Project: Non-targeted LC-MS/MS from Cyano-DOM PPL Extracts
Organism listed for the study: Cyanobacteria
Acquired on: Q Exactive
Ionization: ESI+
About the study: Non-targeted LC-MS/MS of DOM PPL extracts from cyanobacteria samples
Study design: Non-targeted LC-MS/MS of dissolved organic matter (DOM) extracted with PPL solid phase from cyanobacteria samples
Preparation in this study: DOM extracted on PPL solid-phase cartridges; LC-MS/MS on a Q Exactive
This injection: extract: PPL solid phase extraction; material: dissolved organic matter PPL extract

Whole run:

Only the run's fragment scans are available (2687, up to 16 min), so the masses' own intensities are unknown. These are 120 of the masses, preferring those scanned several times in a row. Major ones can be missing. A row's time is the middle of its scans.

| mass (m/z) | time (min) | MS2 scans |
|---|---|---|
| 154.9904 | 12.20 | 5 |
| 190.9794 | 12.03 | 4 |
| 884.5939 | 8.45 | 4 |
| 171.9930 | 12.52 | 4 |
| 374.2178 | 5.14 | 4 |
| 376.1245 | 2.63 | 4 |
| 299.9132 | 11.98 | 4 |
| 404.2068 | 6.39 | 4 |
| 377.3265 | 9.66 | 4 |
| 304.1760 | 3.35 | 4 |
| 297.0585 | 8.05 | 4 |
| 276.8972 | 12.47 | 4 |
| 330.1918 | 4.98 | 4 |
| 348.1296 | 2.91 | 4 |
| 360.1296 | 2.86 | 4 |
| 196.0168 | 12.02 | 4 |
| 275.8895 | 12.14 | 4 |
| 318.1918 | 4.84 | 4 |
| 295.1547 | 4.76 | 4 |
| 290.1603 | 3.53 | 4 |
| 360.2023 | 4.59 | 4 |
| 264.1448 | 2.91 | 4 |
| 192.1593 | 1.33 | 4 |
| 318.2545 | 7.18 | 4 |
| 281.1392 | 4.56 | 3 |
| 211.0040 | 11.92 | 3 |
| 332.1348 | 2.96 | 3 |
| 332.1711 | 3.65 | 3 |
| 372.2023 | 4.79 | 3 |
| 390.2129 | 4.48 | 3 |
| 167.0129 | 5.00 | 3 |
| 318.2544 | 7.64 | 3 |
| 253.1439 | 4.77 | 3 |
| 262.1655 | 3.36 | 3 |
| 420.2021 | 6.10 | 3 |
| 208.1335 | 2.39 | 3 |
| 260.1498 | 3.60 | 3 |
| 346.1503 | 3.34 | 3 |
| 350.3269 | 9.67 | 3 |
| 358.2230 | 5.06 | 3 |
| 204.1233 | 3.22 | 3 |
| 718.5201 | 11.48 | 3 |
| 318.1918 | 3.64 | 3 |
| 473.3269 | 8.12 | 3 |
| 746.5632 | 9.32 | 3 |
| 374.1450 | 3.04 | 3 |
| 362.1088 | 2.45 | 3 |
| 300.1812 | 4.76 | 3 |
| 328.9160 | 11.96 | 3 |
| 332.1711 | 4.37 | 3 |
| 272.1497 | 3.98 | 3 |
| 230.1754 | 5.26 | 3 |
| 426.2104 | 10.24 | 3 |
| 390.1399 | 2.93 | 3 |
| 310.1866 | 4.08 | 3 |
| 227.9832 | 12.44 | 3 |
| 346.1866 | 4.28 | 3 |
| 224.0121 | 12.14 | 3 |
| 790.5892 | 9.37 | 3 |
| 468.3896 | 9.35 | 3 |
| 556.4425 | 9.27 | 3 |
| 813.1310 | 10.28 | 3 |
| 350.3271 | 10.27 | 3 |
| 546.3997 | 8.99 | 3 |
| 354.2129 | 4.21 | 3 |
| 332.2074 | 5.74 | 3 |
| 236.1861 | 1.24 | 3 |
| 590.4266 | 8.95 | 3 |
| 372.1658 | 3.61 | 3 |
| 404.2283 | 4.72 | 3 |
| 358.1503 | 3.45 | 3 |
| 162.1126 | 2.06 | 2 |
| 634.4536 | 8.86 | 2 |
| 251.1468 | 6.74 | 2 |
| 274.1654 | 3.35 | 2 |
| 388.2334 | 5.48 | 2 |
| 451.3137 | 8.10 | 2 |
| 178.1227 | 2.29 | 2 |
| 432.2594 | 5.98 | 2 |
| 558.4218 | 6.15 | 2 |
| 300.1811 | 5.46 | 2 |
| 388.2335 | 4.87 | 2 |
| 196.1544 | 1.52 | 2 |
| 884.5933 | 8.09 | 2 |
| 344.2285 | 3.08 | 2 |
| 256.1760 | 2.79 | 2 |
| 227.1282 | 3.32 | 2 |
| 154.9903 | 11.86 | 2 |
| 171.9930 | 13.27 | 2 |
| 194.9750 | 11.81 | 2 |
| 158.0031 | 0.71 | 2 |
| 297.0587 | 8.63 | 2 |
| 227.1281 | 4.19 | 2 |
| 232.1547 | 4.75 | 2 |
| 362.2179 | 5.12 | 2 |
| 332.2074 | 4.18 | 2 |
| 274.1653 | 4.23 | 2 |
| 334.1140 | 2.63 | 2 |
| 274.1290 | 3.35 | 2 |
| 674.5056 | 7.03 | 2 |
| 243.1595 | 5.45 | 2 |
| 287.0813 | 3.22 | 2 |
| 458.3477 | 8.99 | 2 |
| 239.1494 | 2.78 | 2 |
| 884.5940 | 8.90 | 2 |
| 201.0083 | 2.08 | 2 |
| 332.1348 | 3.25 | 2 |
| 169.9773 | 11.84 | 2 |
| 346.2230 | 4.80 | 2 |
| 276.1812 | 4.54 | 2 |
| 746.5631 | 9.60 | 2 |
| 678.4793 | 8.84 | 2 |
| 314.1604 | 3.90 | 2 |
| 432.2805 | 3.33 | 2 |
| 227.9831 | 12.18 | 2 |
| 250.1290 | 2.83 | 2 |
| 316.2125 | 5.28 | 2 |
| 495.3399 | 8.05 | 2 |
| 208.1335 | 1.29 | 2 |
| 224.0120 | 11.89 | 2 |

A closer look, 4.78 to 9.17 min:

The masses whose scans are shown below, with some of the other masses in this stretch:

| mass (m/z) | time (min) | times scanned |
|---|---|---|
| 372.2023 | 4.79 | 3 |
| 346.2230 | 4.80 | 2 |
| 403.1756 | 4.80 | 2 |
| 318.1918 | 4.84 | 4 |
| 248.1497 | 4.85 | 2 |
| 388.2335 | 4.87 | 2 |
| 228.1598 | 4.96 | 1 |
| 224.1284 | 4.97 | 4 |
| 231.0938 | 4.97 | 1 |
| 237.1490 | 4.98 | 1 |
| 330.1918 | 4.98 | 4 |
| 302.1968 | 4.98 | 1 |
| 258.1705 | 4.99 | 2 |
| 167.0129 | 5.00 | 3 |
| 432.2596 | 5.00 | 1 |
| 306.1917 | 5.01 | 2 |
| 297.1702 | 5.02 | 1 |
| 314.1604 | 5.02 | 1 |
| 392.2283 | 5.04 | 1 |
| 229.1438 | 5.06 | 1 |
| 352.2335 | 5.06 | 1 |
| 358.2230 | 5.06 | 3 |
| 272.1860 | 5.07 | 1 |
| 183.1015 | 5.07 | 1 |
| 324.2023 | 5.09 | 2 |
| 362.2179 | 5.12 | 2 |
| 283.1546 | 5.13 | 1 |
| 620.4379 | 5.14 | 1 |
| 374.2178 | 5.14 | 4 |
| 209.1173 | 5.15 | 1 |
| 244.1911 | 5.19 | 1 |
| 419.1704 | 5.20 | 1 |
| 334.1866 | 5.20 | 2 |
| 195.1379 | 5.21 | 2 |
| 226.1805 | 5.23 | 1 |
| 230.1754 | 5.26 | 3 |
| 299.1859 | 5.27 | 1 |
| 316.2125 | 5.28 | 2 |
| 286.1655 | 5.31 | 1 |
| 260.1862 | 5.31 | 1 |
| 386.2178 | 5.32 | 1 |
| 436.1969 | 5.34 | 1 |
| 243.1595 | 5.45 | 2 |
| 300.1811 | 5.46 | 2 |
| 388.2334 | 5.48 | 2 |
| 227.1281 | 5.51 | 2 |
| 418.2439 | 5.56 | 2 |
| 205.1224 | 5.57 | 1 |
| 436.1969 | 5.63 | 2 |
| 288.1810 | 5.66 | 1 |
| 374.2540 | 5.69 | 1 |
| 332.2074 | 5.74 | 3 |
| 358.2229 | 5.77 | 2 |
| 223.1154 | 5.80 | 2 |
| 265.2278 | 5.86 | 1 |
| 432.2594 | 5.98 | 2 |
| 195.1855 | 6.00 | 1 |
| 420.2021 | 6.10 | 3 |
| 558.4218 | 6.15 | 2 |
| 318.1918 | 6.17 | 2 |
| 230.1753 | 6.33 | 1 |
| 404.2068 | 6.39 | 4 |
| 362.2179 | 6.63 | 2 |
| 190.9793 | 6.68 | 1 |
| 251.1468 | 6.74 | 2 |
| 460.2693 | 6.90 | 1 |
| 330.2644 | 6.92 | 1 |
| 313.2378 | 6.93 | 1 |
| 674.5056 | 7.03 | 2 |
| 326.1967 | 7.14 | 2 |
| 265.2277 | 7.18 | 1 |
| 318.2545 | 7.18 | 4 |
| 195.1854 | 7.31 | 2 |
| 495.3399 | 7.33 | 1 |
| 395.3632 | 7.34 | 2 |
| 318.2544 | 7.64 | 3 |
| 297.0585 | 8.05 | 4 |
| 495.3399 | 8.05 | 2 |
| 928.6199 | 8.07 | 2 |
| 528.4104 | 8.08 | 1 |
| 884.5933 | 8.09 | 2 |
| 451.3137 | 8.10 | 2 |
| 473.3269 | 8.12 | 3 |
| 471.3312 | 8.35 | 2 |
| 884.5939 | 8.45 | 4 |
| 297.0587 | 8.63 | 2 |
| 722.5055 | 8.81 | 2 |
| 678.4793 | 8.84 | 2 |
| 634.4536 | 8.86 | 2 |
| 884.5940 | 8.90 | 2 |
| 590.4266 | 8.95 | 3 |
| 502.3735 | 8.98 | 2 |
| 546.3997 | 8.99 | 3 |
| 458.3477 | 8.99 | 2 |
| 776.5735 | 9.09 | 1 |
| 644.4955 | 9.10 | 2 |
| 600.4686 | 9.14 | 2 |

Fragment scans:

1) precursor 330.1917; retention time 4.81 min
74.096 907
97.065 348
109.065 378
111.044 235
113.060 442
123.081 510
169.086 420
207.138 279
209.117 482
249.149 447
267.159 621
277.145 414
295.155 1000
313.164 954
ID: The ion is C16H28NO6+. Confidence 1.00.
Annotated peaks:
- 97.065 C6H9O+
- 109.065 C7H9O+
- 111.044 C6H7O2+
- 113.060 C6H9O2+
- 123.081 C8H11O+
- 169.086 C9H13O3+
- 207.138 C13H19O2+
- 209.117 C12H17O3+
- 249.149 C15H21O3+
- 267.159 C15H23O4+ (CH5NO2 lost)
- 277.145 C16H21O4+ (2 H2O + NH3 lost)
- 295.155 C16H23O5+ (H2O + NH3 lost)
- 313.164 C16H25O6+ (NH3 lost)

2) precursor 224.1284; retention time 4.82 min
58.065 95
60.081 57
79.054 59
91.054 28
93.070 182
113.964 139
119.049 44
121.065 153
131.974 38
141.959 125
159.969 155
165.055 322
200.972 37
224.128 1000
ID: The ion is C12H18NO3+. Confidence 1.00.
Annotated peaks:
- 58.065 C3H8N+
- 60.081 C3H10N+
- 79.054 C6H7+
- 91.054 C7H7+
- 93.070 C7H9+
- 119.049 C8H7O+
- 121.065 C8H9O+
- 165.055 C9H9O3+ (C3H9N lost)
- 224.128 precursor

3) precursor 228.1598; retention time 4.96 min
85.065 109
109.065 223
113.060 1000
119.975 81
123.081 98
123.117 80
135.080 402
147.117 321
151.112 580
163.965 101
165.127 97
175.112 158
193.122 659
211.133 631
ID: The ion is C12H22NO3+. Confidence 1.00.
Annotated peaks:
- 85.065 C5H9O+
- 109.065 C7H9O+
- 113.060 C6H9O2+
- 123.081 C8H11O+
- 123.117 C9H15+
- 135.080 C9H11O+
- 147.117 C11H15+
- 151.112 C10H15O+ (C2H7NO2 lost)
- 165.127 C11H17O+ (CH5NO2 lost)
- 175.112 C12H15O+ (2 H2O + NH3 lost)
- 193.122 C12H17O2+ (H2O + NH3 lost)
- 211.133 C12H19O3+ (NH3 lost)

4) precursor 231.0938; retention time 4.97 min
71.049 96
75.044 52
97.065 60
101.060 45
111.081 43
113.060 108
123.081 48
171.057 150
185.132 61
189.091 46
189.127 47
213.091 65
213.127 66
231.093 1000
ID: Ion formula probably C14H16OP+.

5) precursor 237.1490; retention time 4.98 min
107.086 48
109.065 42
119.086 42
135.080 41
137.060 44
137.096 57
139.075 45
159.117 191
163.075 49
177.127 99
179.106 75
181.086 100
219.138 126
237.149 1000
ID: The ion is C14H21O3+. Confidence 1.00.
Annotated peaks:
- 107.086 C8H11+
- 109.065 C7H9O+
- 119.086 C9H11+
- 135.080 C9H11O+
- 137.060 C8H9O2+
- 137.096 C9H13O+
- 139.075 C8H11O2+ (C6H10O lost)
- 159.117 C12H15+ (C2H6O3 lost)
- 163.075 C10H11O2+ (C4H10O lost)
- 177.127 C12H17O+ (C2H4O2 lost)
- 179.106 C11H15O2+ (C3H6O lost)
- 181.086 C10H13O3+ (C4H8 lost)
- 219.138 C14H19O2+ (H2O lost)
- 237.149 precursor

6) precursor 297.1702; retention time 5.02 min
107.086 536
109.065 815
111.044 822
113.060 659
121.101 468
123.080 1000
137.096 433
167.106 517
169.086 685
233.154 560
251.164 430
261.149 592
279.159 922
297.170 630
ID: The ion is C16H25O5+. Confidence 0.99.
Annotated peaks:
- 107.086 C8H11+
- 109.065 C7H9O+
- 111.044 C6H7O2+
- 113.060 C6H9O2+
- 121.101 C9H13+
- 123.080 C8H11O+
- 137.096 C9H13O+
- 167.106 C10H15O2+
- 169.086 C9H13O3+
- 233.154 C15H21O2+ (CH2O2 + H2O lost)
- 251.164 C15H23O3+ (CH2O2 lost)
- 261.149 C16H21O3+ (2 H2O lost)
- 279.159 C16H23O4+ (H2O lost)
- 297.170 precursor

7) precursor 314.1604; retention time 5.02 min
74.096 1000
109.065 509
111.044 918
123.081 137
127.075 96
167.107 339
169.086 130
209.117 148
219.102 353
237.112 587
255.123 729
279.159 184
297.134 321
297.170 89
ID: The ion is C15H24NO6+. Confidence 1.00.
Annotated peaks:
- 109.065 C7H9O+
- 111.044 C6H7O2+
- 123.081 C8H11O+
- 127.075 C7H11O2+
- 167.107 C10H15O2+
- 169.086 C9H13O3+
- 209.117 C12H17O3+
- 219.102 C13H15O3+
- 237.112 C13H17O4+ (C2H7NO2 lost)
- 255.123 C13H19O5+ (C2H5NO lost)
- 297.134 C15H21O6+ (NH3 lost)

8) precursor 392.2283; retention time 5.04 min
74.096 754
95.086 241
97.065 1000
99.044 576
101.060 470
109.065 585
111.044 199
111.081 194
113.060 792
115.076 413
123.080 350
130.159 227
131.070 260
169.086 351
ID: The ion is C18H34NO8+. Confidence 0.98.
Annotated peaks:
- 95.086 C7H11+
- 97.065 C6H9O+
- 99.044 C5H7O2+
- 101.060 C5H9O2+
- 109.065 C7H9O+
- 111.044 C6H7O2+
- 111.081 C7H11O+
- 113.060 C6H9O2+
- 115.076 C6H11O2+
- 123.080 C8H11O+
- 131.070 C6H11O3+
- 169.086 C9H13O3+

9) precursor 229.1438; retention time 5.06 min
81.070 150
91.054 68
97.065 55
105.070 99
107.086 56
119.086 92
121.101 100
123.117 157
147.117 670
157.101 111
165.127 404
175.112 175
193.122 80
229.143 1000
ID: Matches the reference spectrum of FA 12:2;O2: C12H20O4, ion [M+H]+. Class: fatty acid.
Annotated peaks:
- 81.070 C6H9+
- 91.054 C7H7+
- 97.065 C6H9O+
- 105.070 C8H9+
- 107.086 C8H11+
- 119.086 C9H11+
- 121.101 C9H13+
- 123.117 C9H15+
- 147.117 C11H15+
- 157.101 C12H13+
- 165.127 C11H17O+ (CH2O2 + H2O lost)
- 175.112 C12H15O+ (3 H2O lost)
- 193.122 C12H17O2+ (2 H2O lost)
- 229.143 precursor

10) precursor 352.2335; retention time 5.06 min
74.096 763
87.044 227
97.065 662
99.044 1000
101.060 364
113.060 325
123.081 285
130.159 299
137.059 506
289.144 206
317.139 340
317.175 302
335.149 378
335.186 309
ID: Ion formula probably C16H34NO7+. Confidence 0.56.
Annotated peaks:
- 87.044 C4H7O2+
- 97.065 C6H9O+
- 99.044 C5H7O2+
- 101.060 C5H9O2+
- 113.060 C6H9O2+
- 123.081 C8H11O+
- 137.059 C8H9O2+

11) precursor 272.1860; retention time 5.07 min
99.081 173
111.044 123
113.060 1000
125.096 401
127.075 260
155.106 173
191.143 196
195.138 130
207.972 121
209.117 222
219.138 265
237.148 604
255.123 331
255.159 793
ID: The ion is C14H26NO4+. Confidence 1.00.
Annotated peaks:
- 99.081 C6H11O+
- 111.044 C6H7O2+
- 113.060 C6H9O2+
- 125.096 C8H13O+
- 127.075 C7H11O2+
- 155.106 C9H15O2+
- 191.143 C13H19O+
- 195.138 C12H19O2+ (C2H7NO2 lost)
- 209.117 C12H17O3+
- 219.138 C14H19O2+ (2 H2O + NH3 lost)
- 237.148 C14H21O3+ (H2O + NH3 lost)
- 255.159 C14H23O4+ (NH3 lost)

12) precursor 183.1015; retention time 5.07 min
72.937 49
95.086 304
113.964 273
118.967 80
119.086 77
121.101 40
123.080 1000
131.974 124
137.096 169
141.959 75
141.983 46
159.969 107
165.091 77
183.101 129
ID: C10H15O3+; most likely C10H14O3 as [M+H]+. No structure assigned. Confidence 0.79.
Annotated peaks:
- 95.086 C7H11+ (C3H4O3 lost)
- 119.086 C9H11+ (CH2O2 + H2O lost)
- 121.101 C9H13+ (CH2O3 lost)
- 123.080 C8H11O+ (C2H4O2 lost)
- 137.096 C9H13O+ (CH2O2 lost)
- 165.091 C10H13O2+ (H2O lost)
- 183.101 precursor

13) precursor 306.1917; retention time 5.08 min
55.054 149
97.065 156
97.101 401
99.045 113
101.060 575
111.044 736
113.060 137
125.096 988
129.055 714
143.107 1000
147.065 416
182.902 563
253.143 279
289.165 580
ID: The ion is C14H28NO6+. Confidence 1.00.
Annotated peaks:
- 55.054 C4H7+
- 97.065 C6H9O+
- 97.101 C7H13+
- 99.045 C5H7O2+
- 101.060 C5H9O2+
- 111.044 C6H7O2+
- 113.060 C6H9O2+
- 125.096 C8H13O+
- 129.055 C6H9O3+
- 143.107 C8H15O2+
- 147.065 C6H11O4+
- 253.143 C14H21O4+ (2 H2O + NH3 lost)
- 289.165 C14H25O6+ (NH3 lost)

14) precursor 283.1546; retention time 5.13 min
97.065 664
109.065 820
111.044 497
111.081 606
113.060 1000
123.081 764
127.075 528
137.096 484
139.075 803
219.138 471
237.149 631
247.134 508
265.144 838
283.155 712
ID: The ion is C15H23O5+. Confidence 1.00.
Annotated peaks:
- 97.065 C6H9O+
- 109.065 C7H9O+
- 111.044 C6H7O2+
- 111.081 C7H11O+
- 113.060 C6H9O2+
- 123.081 C8H11O+
- 127.075 C7H11O2+
- 137.096 C9H13O+
- 139.075 C8H11O2+
- 219.138 C14H19O2+ (CH2O2 + H2O lost)
- 237.149 C14H21O3+ (CH2O2 lost)
- 247.134 C15H19O3+ (2 H2O lost)
- 265.144 C15H21O4+ (H2O lost)
- 283.155 precursor

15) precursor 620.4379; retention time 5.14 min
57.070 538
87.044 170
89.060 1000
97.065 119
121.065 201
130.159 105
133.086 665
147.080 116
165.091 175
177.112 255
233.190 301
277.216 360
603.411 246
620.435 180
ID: The ion is C32H62NO10+. Confidence 0.99.
Annotated peaks:
- 57.070 C4H9+
- 87.044 C4H7O2+
- 89.060 C4H9O2+
- 97.065 C6H9O+
- 121.065 C8H9O+
- 133.086 C6H13O3+
- 147.080 C10H11O+
- 165.091 C10H13O2+
- 177.112 C8H17O4+
- 233.190 C16H25O+
- 277.216 C18H29O2+
- 603.411 C32H59O10+ (NH3 lost)
- 620.435 precursor

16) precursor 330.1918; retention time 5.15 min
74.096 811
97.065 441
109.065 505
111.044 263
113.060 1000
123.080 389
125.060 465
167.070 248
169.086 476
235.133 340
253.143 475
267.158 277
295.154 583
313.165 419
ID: The ion is C16H28NO6+. Confidence 1.00.
Annotated peaks:
- 97.065 C6H9O+
- 109.065 C7H9O+
- 111.044 C6H7O2+
- 113.060 C6H9O2+
- 123.080 C8H11O+
- 125.060 C7H9O2+
- 167.070 C9H11O3+
- 169.086 C9H13O3+
- 235.133 C14H19O3+
- 253.143 C14H21O4+ (C2H7NO2 lost)
- 267.158 C15H23O4+ (CH5NO2 lost)
- 295.154 C16H23O5+ (H2O + NH3 lost)
- 313.165 C16H25O6+ (NH3 lost)

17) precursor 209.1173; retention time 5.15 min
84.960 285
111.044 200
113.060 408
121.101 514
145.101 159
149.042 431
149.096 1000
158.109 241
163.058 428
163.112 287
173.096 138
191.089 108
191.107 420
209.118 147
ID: The ion is C12H17O3+. Confidence 1.00.
Annotated peaks:
- 111.044 C6H7O2+ (C6H10O lost)
- 113.060 C6H9O2+ (C6H8O lost)
- 121.101 C9H13+ (C3H4O3 lost)
- 145.101 C11H13+ (CH2O2 + H2O lost)
- 149.096 C10H13O+ (C2H4O2 lost)
- 163.112 C11H15O+ (CH2O2 lost)
- 173.096 C12H13O+ (2 H2O lost)
- 191.107 C12H15O2+ (H2O lost)
- 209.118 precursor

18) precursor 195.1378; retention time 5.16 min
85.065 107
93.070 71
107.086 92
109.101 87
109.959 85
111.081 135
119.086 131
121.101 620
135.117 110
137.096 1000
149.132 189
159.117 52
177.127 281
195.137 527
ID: The ion is C12H19O2+. Confidence 1.00.
Annotated peaks:
- 85.065 C5H9O+
- 93.070 C7H9+
- 107.086 C8H11+ (C4H8O2 lost)
- 109.101 C8H13+ (C4H6O2 lost)
- 111.081 C7H11O+ (C5H8O lost)
- 119.086 C9H11+ (C3H8O2 lost)
- 121.101 C9H13+ (C3H6O2 lost)
- 135.117 C10H15+ (C2H4O2 lost)
- 137.096 C9H13O+ (C3H6O lost)
- 149.132 C11H17+ (CH2O2 lost)
- 159.117 C12H15+ (2 H2O lost)
- 177.127 C12H17O+ (H2O lost)
- 195.137 precursor

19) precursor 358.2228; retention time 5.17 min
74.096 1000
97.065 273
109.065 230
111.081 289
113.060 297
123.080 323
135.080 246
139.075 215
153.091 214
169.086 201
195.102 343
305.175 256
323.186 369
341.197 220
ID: The ion is C18H32NO6+. Confidence 0.99.
Annotated peaks:
- 97.065 C6H9O+
- 109.065 C7H9O+
- 111.081 C7H11O+
- 113.060 C6H9O2+
- 123.080 C8H11O+
- 135.080 C9H11O+
- 139.075 C8H11O2+
- 153.091 C9H13O2+
- 169.086 C9H13O3+
- 195.102 C11H15O3+
- 305.175 C18H25O4+ (2 H2O + NH3 lost)
- 323.186 C18H27O5+ (H2O + NH3 lost)
- 341.197 C18H29O6+ (NH3 lost)

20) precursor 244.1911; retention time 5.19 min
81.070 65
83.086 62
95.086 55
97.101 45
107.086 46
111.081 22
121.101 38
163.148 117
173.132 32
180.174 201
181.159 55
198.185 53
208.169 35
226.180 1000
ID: C13H26NO3+; most likely C13H25NO3 as [M+H]+. No structure assigned. Confidence 0.99. Likely class: Fatty Acyls.
Annotated peaks:
- 81.070 C6H9+
- 83.086 C6H11+
- 95.086 C7H11+
- 97.101 C7H13+
- 107.086 C8H11+
- 163.148 C12H19+
- 180.174 C12H22N+ (CH2O2 + H2O lost)
- 181.159 C12H21O+ (CH5NO2 lost)
- 198.185 C12H24NO+ (CH2O2 lost)
- 226.180 C13H24NO2+ (H2O lost)
Structure candidates for C13H25NO3 [M+H]+, most likely first:
- 13-amino-13-oxotridecanoic acid, NC(=O)CCCCCCCCCCCC(=O)O (in silico): 21%
- not listed: 79%

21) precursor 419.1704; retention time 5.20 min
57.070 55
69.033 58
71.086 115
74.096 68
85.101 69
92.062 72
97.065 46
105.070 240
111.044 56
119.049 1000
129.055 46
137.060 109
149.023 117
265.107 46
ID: C22H27O8+; most likely C22H26O8 as [M+H]+. No structure assigned. Confidence 0.97. Likely class: Benzene and substituted derivatives.
Annotated peaks:
- 57.070 C4H9+
- 69.033 C4H5O+
- 71.086 C5H11+
- 85.101 C6H13+
- 97.065 C6H9O+
- 105.070 C8H9+
- 111.044 C6H7O2+
- 119.049 C8H7O+
- 129.055 C6H9O3+
- 137.060 C8H9O2+
- 149.023 C8H5O3+
- 265.107 C14H17O5+

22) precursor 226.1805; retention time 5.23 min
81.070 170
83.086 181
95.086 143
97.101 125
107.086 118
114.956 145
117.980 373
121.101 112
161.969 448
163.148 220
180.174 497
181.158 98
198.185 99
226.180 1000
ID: Comes out with scan 20, and together they fit one molecule, C13H25NO3, as [M+H]+ there and [M+H-H2O]+ here. The ion is then C13H24NO2+.
Annotated peaks:
- 81.070 C6H9+
- 83.086 C6H11+
- 95.086 C7H11+
- 97.101 C7H13+
- 107.086 C8H11+
- 121.101 C9H13+
- 163.148 C12H19+ (CH5NO2 lost)
- 180.174 C12H22N+ (CH2O2 lost)
- 181.158 C12H21O+ (CH3NO lost)
- 198.185 C12H24NO+ (CO lost)
- 226.180 precursor
Structure candidates for C13H25NO3 [M+H-H2O]+, most likely first:
- 13-amino-13-oxotridecanoic acid, NC(=O)CCCCCCCCCCCC(=O)O (in silico): 11%
- not listed: 89%

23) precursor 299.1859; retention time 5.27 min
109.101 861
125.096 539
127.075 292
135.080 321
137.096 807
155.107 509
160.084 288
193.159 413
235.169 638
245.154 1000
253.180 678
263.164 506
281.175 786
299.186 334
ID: The ion is C16H27O5+. Confidence 0.99.
Annotated peaks:
- 109.101 C8H13+
- 125.096 C8H13O+
- 127.075 C7H11O2+
- 135.080 C9H11O+
- 137.096 C9H13O+
- 155.107 C9H15O2+
- 193.159 C13H21O+
- 235.169 C15H23O2+ (CH2O2 + H2O lost)
- 245.154 C16H21O2+ (3 H2O lost)
- 253.180 C15H25O3+ (CH2O2 lost)
- 263.164 C16H23O3+ (2 H2O lost)
- 281.175 C16H25O4+ (H2O lost)
- 299.186 precursor

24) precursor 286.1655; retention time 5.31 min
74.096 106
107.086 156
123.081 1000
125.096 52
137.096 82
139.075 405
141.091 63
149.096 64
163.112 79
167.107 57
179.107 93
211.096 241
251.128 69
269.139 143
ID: The ion is C14H24NO5+. Confidence 0.99.
Annotated peaks:
- 107.086 C8H11+
- 123.081 C8H11O+
- 125.096 C8H13O+
- 137.096 C9H13O+
- 139.075 C8H11O2+
- 141.091 C8H13O2+
- 149.096 C10H13O+
- 163.112 C11H15O+
- 167.107 C10H15O2+
- 179.107 C11H15O2+
- 211.096 C11H15O4+ (C3H9NO lost)
- 251.128 C14H19O4+ (H2O + NH3 lost)
- 269.139 C14H21O5+ (NH3 lost)

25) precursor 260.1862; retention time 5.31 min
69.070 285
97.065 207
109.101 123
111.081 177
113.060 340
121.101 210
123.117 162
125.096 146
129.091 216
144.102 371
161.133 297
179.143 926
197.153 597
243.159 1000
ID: The ion is C13H26NO4+. Confidence 1.00.
Annotated peaks:
- 69.070 C5H9+
- 97.065 C6H9O+
- 109.101 C8H13+
- 111.081 C7H11O+
- 113.060 C6H9O2+
- 121.101 C9H13+
- 123.117 C9H15+
- 125.096 C8H13O+
- 129.091 C7H13O2+
- 161.133 C12H17+
- 179.143 C12H19O+
- 197.153 C12H21O2+ (CH5NO2 lost)
- 243.159 C13H23O4+ (NH3 lost)

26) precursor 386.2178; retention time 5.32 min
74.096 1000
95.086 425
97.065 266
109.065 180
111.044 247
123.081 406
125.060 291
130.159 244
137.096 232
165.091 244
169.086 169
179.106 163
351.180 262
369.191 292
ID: The ion is C19H32NO7+. Confidence 0.98.
Annotated peaks:
- 95.086 C7H11+
- 97.065 C6H9O+
- 109.065 C7H9O+
- 111.044 C6H7O2+
- 123.081 C8H11O+
- 125.060 C7H9O2+
- 137.096 C9H13O+
- 165.091 C10H13O2+
- 169.086 C9H13O3+
- 179.106 C11H15O2+
- 351.180 C19H27O6+ (H2O + NH3 lost)
- 369.191 C19H29O7+ (NH3 lost)

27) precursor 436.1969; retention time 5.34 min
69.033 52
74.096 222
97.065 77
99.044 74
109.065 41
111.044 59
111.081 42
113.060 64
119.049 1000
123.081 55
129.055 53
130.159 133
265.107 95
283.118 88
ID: The ion is C22H30NO8+. Confidence 0.99. Likely class: Benzene and substituted derivatives.
Annotated peaks:
- 69.033 C4H5O+
- 97.065 C6H9O+
- 99.044 C5H7O2+
- 109.065 C7H9O+
- 111.044 C6H7O2+
- 111.081 C7H11O+
- 113.060 C6H9O2+
- 119.049 C8H7O+
- 123.081 C8H11O+
- 129.055 C6H9O3+
- 265.107 C14H17O5+
- 283.118 C14H19O6+

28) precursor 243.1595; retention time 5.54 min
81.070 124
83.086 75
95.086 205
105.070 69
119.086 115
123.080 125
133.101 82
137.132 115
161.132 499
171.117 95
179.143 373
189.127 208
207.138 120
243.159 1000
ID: Tentatively the lipid FA 13:2;O2 (C13H22O4, [M+H]+). Confidence 0.51.
Annotated peaks:
- 81.070 C6H9+
- 83.086 C6H11+
- 95.086 C7H11+
- 105.070 C8H9+
- 119.086 C9H11+
- 123.080 C8H11O+
- 133.101 C10H13+
- 137.132 C10H17+
- 161.132 C12H17+
- 171.117 C13H15+
- 179.143 C12H19O+ (CH2O2 + H2O lost)
- 189.127 C13H17O+ (3 H2O lost)
- 207.138 C13H19O2+ (2 H2O lost)
- 243.159 precursor

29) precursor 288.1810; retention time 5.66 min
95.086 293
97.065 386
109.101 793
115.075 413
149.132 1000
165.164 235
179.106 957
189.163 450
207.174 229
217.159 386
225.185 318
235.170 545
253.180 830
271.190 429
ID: Ion formula probably C14H26NO5+. Confidence 0.76.
Annotated peaks:
- 95.086 C7H11+
- 97.065 C6H9O+
- 109.101 C8H13+
- 115.075 C6H11O2+
- 149.132 C11H17+
- 165.164 C12H21+
- 179.106 C11H15O2+

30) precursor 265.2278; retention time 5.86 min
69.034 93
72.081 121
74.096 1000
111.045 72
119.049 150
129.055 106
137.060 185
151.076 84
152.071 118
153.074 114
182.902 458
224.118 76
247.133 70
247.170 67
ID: Ion formula probably C16H29N2O+. Confidence 0.75.
Annotated peaks:
- 69.034 C4H5O+
- 72.081 C4H10N+
- 74.096 C4H12N+
- 119.049 C8H7O+

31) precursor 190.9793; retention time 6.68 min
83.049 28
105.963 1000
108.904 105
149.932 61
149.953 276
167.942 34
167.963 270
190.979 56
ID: Reads as inorganic or metal-containing ion. Confidence 0.80.

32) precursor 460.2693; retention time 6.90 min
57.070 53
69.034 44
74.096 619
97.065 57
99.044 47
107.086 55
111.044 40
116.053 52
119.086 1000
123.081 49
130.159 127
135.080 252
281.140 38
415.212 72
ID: C25H35N5NaO2+ fits the precursor's mass; [M+Na]+ of C25H35N5O2. Structure not assigned.
Annotated peaks:
- 57.070 C4H9+
- 69.034 C4H5O+
- 74.096 C4H12N+
- 97.065 C6H9O+
- 99.044 C5H7O2+
- 107.086 C8H11+
- 119.086 C9H11+
- 123.081 C8H11O+
- 130.159 C8H20N+
- 135.080 C9H11O+
- 415.212 C23H28N4NaO2+ (C2H7N lost)

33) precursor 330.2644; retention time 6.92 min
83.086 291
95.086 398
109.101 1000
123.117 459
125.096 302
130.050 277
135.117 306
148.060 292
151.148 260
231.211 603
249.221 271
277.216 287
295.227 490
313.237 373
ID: The ion is C18H36NO4+. Confidence 1.00.
Annotated peaks:
- 83.086 C6H11+
- 95.086 C7H11+
- 109.101 C8H13+
- 123.117 C9H15+
- 125.096 C8H13O+
- 135.117 C10H15+
- 151.148 C11H19+
- 231.211 C17H27+
- 249.221 C17H29O+
- 277.216 C18H29O2+ (2 H2O + NH3 lost)
- 295.227 C18H31O3+ (H2O + NH3 lost)
- 313.237 C18H33O4+ (NH3 lost)

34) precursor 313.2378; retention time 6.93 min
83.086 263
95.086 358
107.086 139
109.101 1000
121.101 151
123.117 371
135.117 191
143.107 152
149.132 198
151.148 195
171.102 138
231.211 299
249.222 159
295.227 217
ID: Level 3: related to the [M+H]+ ion of Nephrosteranic acid, CCCCCCCCCCCC1OC(=O)C(C)C1C(=O)O, with +CH2 (+14.0157 Da). That gives C18H32O4 ([M+H]+). The formula is firmer than the structure.
Annotated peaks:
- 83.086 C6H11+
- 95.086 C7H11+
- 107.086 C8H11+
- 109.101 C8H13+
- 121.101 C9H13+
- 123.117 C9H15+
- 135.117 C10H15+
- 149.132 C11H17+
- 151.148 C11H19+
- 231.211 C17H27+
- 249.222 C17H29O+ (CH2O2 + H2O lost)
- 295.227 C18H31O3+ (H2O lost)

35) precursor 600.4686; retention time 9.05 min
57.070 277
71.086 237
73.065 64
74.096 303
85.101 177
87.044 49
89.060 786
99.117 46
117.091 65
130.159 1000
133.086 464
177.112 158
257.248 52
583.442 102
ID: The ion is C30H66NO10+. Confidence 1.00. Likely class: Organooxygen compounds.
Annotated peaks:
- 57.070 C4H9+
- 71.086 C5H11+
- 73.065 C4H9O+
- 85.101 C6H13+
- 87.044 C4H7O2+
- 89.060 C4H9O2+
- 99.117 C7H15+
- 117.091 C6H13O2+
- 133.086 C6H13O3+
- 177.112 C8H17O4+
- 257.248 C16H33O2+
- 583.442 C30H63O10+ (NH3 lost)

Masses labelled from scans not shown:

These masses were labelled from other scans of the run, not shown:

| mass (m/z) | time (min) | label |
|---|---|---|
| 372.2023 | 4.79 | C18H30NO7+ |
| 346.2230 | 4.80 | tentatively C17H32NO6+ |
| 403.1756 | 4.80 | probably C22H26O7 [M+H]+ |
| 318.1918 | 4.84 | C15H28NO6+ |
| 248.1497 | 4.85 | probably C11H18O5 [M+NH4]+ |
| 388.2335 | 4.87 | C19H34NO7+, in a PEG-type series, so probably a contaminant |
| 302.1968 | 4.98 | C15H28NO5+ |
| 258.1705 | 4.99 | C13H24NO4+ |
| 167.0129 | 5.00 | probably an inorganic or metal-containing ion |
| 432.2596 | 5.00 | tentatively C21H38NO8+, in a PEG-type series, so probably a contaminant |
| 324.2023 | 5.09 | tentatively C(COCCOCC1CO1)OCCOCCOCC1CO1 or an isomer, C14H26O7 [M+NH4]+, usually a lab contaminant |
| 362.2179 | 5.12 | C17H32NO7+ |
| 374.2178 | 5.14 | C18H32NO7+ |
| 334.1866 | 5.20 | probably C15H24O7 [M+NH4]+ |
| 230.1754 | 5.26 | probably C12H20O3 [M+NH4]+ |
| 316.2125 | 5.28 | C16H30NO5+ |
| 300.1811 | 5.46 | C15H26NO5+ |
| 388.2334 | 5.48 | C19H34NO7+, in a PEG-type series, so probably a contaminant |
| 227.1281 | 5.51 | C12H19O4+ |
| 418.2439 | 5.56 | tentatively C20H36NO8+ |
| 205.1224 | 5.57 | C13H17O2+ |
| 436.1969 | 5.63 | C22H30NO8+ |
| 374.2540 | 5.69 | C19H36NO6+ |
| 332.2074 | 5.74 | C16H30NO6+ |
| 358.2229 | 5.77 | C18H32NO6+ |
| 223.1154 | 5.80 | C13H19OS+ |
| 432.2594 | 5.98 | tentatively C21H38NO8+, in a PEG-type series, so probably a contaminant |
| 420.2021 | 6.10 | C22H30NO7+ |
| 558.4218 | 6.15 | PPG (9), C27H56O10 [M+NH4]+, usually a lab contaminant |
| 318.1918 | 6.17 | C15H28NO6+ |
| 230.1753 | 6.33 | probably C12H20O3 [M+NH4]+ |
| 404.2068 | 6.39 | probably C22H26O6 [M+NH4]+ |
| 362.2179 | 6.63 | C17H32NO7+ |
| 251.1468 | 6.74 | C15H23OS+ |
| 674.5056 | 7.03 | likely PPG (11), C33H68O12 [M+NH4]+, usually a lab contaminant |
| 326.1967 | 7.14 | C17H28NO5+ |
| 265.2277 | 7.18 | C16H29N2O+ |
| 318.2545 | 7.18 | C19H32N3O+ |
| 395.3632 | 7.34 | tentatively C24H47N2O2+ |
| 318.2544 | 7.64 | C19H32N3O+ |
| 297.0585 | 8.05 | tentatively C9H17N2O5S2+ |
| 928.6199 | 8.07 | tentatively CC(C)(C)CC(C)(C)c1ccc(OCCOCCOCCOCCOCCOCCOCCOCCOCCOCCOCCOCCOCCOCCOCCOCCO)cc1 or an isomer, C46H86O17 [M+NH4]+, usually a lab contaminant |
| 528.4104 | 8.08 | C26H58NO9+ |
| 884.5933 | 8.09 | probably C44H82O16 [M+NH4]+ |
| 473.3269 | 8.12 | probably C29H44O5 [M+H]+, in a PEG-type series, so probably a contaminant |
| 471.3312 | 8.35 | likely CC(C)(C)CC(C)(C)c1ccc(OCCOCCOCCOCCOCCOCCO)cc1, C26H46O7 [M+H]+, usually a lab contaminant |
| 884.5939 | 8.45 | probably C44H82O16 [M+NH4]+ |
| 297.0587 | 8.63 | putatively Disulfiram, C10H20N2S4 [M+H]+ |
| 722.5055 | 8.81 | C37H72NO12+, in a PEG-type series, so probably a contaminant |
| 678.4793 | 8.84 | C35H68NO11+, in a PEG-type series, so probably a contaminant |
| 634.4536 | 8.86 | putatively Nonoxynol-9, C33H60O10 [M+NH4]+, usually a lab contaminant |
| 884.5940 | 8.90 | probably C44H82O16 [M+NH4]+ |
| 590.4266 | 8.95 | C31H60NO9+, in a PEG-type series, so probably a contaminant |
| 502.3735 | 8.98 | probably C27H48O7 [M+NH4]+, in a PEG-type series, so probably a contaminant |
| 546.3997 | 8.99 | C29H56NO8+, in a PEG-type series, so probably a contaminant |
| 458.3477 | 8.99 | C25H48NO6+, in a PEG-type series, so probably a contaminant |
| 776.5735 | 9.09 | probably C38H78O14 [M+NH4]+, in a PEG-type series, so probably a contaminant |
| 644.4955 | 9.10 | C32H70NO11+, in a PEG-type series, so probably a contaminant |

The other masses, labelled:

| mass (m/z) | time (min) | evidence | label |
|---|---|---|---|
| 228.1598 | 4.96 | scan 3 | C12H22NO3+ |
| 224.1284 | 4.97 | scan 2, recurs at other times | C12H18NO3+ (perhaps background, or a peak's tail) |
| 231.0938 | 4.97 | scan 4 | tentatively C14H16OP+ |
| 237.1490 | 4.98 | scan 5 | C14H21O3+ |
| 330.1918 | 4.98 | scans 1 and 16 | C16H28NO6+ |
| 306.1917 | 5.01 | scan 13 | C14H28NO6+ |
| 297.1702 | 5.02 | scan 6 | C16H25O5+ |
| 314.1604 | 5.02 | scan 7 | C15H24NO6+ |
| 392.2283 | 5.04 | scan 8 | C18H34NO8+ |
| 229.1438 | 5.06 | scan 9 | putatively FA 12:2;O2, C12H20O4 [M+H]+ |
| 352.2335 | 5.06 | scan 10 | tentatively C16H34NO7+ |
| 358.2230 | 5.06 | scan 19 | C18H32NO6+ |
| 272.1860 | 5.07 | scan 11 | C14H26NO4+ |
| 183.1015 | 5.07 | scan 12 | probably C10H14O3 [M+H]+ |
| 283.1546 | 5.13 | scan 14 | C15H23O5+ |
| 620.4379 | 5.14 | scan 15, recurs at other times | C32H62NO10+ (perhaps background, or a peak's tail) |
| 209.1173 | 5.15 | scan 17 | C12H17O3+ |
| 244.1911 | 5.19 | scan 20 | probably C13H25NO3 [M+H]+ |
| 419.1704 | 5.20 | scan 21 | probably C22H26O8 [M+H]+ |
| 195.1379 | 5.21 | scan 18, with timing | probably [M+H-H2O]+ of the molecule that gives 230.1754 (C12H20O3) |
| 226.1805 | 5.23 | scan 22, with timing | probably [M+H-H2O]+ of the molecule that gives 244.1911 (C13H25NO3) |
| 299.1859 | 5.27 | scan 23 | C16H27O5+ |
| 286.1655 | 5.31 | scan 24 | C14H24NO5+ |
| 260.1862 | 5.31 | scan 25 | C13H26NO4+ |
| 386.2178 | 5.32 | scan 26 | C19H32NO7+ |
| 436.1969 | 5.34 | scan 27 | C22H30NO8+ |
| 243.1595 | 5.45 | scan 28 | tentatively FA 13:2;O2, C13H22O4 [M+H]+ |
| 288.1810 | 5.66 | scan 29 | tentatively C14H26NO5+ |
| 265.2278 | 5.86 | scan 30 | tentatively C16H29N2O+ |
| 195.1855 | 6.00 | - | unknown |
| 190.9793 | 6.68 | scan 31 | probably an inorganic or metal-containing ion |
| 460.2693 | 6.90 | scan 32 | probably C25H35N5O2 [M+Na]+ |
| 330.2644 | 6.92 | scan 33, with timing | probably [M+NH4]+ of the molecule that gives 313.2378 (C18H32O4) |
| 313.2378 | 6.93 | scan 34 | probably C18H32O4 [M+H]+ |
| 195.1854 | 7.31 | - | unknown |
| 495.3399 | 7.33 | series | probably an ethoxylated polymer, one of a series 44.026 Da apart in neutral mass |
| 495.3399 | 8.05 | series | probably an ethoxylated polymer, one of a series 44.026 Da apart in neutral mass |
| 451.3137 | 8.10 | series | probably an ethoxylated polymer, one of a series 44.026 Da apart in neutral mass |
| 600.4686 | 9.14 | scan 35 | C30H66NO10+, in a PEG-type series, so probably a contaminant |

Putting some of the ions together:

- At 5.19 min, 2 masses probably come from one molecule, C13H25NO3: 244.1911 [M+H]+ and 226.1805 [M+H-H2O]+.
- At 5.26 min, 2 masses probably come from one molecule, C12H20O3: 230.1754 [M+NH4]+ and 195.1379 [M+H-H2O]+.
- At 6.93 min, 2 masses probably come from one molecule, C18H32O4: 313.2378 [M+H]+ and 330.2644 [M+NH4]+.